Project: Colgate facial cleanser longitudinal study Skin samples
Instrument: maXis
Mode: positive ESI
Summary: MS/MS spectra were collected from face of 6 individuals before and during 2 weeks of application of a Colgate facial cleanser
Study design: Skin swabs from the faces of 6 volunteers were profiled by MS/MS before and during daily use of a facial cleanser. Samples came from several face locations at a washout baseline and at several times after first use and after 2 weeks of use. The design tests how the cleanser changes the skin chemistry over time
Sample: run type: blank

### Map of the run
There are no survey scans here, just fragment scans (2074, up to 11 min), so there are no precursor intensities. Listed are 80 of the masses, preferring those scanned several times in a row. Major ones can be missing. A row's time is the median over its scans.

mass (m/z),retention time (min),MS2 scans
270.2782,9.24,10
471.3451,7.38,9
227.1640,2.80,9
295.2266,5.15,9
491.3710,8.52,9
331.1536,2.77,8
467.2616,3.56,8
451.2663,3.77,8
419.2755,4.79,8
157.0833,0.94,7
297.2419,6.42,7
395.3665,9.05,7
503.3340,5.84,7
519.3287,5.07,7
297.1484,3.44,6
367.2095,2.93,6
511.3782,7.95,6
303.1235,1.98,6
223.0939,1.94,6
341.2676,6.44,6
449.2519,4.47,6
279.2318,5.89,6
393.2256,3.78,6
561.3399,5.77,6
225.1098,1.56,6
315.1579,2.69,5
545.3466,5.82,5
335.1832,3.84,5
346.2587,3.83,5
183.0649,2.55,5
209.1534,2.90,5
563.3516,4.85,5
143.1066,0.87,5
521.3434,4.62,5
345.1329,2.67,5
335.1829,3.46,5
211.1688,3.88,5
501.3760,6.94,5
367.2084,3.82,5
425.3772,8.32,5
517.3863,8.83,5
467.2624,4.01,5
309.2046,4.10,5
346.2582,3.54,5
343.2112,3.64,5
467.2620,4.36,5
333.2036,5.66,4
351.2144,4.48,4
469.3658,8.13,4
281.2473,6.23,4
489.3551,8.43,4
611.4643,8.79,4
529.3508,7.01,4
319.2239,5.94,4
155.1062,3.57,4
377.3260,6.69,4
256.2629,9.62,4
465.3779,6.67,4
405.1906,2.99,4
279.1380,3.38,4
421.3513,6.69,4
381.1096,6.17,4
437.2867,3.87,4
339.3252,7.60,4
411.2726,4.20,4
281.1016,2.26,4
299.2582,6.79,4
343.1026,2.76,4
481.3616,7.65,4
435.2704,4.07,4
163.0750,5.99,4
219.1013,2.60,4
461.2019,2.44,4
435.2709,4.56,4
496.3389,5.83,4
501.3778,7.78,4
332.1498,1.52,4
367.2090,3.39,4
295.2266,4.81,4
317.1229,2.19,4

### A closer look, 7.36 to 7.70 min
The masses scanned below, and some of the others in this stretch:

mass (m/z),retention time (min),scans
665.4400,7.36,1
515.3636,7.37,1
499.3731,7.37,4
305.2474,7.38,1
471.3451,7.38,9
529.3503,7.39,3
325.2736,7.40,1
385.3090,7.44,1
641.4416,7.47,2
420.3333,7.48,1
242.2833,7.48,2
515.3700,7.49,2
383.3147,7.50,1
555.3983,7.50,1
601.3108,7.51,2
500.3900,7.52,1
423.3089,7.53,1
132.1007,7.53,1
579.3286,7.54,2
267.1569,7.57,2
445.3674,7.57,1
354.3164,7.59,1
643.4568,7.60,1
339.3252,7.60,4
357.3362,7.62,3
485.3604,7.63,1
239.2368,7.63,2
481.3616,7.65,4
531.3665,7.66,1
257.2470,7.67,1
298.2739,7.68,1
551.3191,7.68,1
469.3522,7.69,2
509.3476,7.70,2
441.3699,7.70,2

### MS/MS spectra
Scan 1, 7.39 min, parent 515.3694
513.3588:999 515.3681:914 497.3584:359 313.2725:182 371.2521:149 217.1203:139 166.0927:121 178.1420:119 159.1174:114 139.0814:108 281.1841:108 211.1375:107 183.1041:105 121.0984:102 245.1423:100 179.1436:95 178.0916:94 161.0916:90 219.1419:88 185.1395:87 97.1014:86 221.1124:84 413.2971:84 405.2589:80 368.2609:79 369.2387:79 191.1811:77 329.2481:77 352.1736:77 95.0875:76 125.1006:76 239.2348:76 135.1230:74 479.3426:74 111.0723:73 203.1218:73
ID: Mass differences fit H2O to 497.3584. Small ions: 159.1174 C12H15+, 97.1014 C7H13+.

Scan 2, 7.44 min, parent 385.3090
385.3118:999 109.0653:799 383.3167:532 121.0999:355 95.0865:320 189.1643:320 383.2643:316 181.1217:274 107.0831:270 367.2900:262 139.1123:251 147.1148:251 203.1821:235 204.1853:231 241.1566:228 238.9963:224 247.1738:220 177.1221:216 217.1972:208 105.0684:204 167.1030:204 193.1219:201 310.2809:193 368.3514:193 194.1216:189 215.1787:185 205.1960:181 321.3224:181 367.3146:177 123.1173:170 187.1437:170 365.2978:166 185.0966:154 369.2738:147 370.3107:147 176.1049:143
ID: Best ion formula, uncertain: C26H41O2+. The call may need more than this one scan.

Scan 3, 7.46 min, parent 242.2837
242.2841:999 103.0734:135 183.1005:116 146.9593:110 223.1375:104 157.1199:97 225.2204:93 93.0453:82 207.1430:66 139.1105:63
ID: Best ion formula, uncertain: C16H36N+.

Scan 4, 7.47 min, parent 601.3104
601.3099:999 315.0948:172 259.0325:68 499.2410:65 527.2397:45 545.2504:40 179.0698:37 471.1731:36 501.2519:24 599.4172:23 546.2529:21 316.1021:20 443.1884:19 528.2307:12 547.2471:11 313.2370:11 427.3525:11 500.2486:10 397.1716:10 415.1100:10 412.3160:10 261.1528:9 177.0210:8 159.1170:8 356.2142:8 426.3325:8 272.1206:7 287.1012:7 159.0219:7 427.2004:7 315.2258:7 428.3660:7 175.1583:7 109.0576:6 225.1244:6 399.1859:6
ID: Ion C28H51NaO10P+, likely [M+Na]+ of C28H51O10P; structure open. Confidence 0.79.
Peak assignments: m/z 601.3099 precursor | m/z 545.2504 C24H43NaO10P+ (C4H8 lost) | m/z 527.2397 C24H41NaO9P+ (C4H10O lost) | m/z 471.1731 C20H33NaO9P+ | m/z 427.3525 C27H48NaO2+ | m/z 415.1100 C16H25NaO9P+ | m/z 397.1716 C18H31NaO6P+ | m/z 287.1012 C11H21NaO5P+ | m/z 259.0325 C8H13NaO6P+ | m/z 179.0698 C10H11O3+ | m/z 159.1170 C12H15+

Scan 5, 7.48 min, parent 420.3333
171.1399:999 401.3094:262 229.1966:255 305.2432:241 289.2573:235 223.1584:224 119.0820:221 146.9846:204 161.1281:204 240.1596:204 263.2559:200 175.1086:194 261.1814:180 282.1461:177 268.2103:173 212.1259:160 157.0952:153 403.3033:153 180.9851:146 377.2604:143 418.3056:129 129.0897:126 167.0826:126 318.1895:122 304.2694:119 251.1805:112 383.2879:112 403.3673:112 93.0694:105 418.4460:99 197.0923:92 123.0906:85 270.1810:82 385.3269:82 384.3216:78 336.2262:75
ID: Best ion formula, uncertain: C22H46NO6+. This scan alone may not settle the call. Some main peaks are unassigned, so the spectrum may be mixed.

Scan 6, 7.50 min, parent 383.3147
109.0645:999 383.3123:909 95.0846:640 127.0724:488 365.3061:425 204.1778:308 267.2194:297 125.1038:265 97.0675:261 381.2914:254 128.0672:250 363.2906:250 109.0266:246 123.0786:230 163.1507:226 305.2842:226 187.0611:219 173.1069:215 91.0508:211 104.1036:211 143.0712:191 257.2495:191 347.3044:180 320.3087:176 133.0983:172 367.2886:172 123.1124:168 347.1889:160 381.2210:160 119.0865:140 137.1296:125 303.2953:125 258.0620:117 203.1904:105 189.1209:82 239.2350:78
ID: Best ion formula, uncertain: C23H43O4+. Some main peaks are unassigned, so the spectrum may be mixed.

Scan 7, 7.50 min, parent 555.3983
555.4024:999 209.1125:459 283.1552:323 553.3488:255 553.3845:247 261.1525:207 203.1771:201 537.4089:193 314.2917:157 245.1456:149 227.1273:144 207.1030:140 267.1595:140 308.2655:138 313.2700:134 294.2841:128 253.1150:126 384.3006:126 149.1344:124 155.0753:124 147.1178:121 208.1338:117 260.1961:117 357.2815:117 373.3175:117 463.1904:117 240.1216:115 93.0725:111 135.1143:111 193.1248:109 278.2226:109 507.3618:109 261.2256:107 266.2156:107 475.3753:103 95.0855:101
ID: Small ions: 147.1178 C11H15+, 95.0855 C7H11+.

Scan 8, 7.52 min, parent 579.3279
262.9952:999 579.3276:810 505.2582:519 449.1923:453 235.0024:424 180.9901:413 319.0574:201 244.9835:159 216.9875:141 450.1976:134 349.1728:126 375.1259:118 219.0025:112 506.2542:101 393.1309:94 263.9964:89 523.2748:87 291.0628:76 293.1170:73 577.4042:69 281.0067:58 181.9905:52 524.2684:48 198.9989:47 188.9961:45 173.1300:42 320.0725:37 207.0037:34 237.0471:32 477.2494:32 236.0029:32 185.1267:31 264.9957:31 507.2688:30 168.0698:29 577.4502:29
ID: Comes out with scan 4, and together they fit one molecule, C28H51O10P, as [M+Na]+ there and [M+H]+ here. The ion is then C28H52O10P+.
Peak assignments: m/z 579.3276 precursor | m/z 505.2582 C24H42O9P+ (C4H10O lost) | m/z 449.1923 C20H34O9P+ | m/z 393.1309 C16H26O9P+ | m/z 293.1170 C19H17O3+ | m/z 244.9835 C8H6O7P+ | m/z 216.9875 C7H6O6P+ | m/z 198.9989 C4H8O7P+ | m/z 180.9901 C4H6O6P+

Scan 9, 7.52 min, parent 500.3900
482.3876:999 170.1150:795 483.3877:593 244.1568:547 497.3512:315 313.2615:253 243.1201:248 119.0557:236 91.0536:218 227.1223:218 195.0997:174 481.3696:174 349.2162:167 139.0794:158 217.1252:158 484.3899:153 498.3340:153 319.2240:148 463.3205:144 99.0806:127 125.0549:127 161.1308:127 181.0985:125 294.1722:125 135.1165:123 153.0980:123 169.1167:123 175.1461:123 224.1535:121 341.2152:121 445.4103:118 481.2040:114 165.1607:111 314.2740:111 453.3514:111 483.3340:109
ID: Small ions: 135.1165 C10H15+.

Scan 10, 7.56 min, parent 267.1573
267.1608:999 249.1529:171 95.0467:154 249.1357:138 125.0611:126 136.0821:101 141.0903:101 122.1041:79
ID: Best ion formula, uncertain: C15H23O4+. This scan alone may not settle the call.

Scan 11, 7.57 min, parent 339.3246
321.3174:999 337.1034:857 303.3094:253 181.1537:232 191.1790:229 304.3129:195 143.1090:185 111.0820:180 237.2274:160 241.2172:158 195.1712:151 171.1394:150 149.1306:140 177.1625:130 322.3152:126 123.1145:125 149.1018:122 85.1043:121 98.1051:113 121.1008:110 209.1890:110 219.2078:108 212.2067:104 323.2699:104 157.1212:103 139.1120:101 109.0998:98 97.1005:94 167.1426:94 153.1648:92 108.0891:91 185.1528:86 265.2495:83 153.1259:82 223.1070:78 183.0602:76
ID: The ion is C22H43O2+. Some main peaks are unassigned, so the spectrum may be mixed.

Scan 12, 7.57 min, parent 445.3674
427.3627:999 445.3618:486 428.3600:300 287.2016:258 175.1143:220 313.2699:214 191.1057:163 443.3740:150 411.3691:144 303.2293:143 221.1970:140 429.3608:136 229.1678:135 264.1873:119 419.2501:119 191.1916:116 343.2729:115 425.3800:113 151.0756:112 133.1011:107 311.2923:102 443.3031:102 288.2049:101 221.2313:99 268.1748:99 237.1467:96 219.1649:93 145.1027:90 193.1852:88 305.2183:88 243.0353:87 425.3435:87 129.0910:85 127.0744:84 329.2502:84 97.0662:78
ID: Best ion formula, uncertain: C29H49O3+.

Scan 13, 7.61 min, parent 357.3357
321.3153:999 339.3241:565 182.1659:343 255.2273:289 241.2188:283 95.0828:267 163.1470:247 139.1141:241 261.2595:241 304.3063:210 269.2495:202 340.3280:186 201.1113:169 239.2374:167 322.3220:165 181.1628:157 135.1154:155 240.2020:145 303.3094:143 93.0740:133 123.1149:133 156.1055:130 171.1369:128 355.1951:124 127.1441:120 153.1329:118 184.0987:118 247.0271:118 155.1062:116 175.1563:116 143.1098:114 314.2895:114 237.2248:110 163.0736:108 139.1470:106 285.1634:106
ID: Best ion formula, uncertain: C22H45O3+. Some main peaks are unassigned, so the spectrum may be mixed.

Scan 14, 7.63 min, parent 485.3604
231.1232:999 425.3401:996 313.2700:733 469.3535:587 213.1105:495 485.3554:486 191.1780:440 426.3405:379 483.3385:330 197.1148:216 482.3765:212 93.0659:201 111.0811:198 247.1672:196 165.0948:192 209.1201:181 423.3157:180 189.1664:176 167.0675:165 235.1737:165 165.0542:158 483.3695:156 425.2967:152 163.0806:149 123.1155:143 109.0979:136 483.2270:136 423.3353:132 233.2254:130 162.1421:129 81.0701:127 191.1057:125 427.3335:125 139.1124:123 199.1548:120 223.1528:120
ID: Best ion formula, uncertain: C31H49O4+. Some main peaks are unassigned, so the spectrum may be mixed.

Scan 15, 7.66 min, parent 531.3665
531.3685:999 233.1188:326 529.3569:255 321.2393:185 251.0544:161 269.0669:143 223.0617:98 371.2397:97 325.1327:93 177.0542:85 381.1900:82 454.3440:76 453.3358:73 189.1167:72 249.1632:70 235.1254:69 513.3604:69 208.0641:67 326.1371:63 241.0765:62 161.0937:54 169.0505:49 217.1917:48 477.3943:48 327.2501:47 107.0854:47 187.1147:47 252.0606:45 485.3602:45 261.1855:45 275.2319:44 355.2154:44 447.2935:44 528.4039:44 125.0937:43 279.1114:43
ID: Best ion formula, uncertain: C32H51O6+.

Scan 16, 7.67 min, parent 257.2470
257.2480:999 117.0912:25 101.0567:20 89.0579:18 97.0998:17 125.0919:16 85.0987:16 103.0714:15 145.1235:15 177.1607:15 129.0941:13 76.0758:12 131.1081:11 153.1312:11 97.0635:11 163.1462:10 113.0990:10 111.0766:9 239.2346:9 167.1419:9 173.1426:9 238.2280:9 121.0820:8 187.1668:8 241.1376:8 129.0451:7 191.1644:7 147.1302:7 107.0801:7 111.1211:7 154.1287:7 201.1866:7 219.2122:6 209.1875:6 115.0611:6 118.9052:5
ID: The ion is C16H33O2+.

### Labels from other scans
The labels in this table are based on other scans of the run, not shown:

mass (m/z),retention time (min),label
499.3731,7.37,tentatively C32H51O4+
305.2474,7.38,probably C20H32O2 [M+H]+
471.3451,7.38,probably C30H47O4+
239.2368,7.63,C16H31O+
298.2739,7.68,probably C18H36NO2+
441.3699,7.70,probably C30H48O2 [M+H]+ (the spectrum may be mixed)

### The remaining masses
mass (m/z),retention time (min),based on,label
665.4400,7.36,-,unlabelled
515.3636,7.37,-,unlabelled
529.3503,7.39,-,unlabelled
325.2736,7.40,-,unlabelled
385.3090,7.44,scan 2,tentatively C26H41O2+
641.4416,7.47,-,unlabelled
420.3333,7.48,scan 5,tentatively C22H46NO6+ (the spectrum may be mixed)
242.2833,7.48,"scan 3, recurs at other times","tentatively C16H36N+ (perhaps background, or a peak's tail)"
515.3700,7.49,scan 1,unlabelled
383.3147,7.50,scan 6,tentatively C23H43O4+ (the spectrum may be mixed)
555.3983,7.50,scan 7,unlabelled
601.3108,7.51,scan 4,probably C28H51O10P [M+Na]+
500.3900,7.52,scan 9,unlabelled
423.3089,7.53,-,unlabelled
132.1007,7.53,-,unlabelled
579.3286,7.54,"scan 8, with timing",probably [M+H]+ of the molecule that gives 601.3108 (C28H51O10P)
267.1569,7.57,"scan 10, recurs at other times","tentatively C15H23O4+ (perhaps background, or a peak's tail)"
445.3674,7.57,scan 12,tentatively C29H49O3+
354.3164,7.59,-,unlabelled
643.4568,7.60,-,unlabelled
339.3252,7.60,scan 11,probably C22H43O2+ (the spectrum may be mixed)
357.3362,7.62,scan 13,tentatively C22H45O3+ (the spectrum may be mixed)
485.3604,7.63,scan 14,tentatively C31H49O4+ (the spectrum may be mixed)
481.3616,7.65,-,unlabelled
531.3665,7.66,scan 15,tentatively C32H51O6+
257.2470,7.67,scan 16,probably C16H33O2+
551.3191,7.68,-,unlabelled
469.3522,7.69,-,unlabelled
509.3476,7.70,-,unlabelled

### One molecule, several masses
- At 7.51 min, 2 masses probably come from one molecule, C28H51O10P: 601.3108 [M+Na]+ and 579.3286 [M+H]+.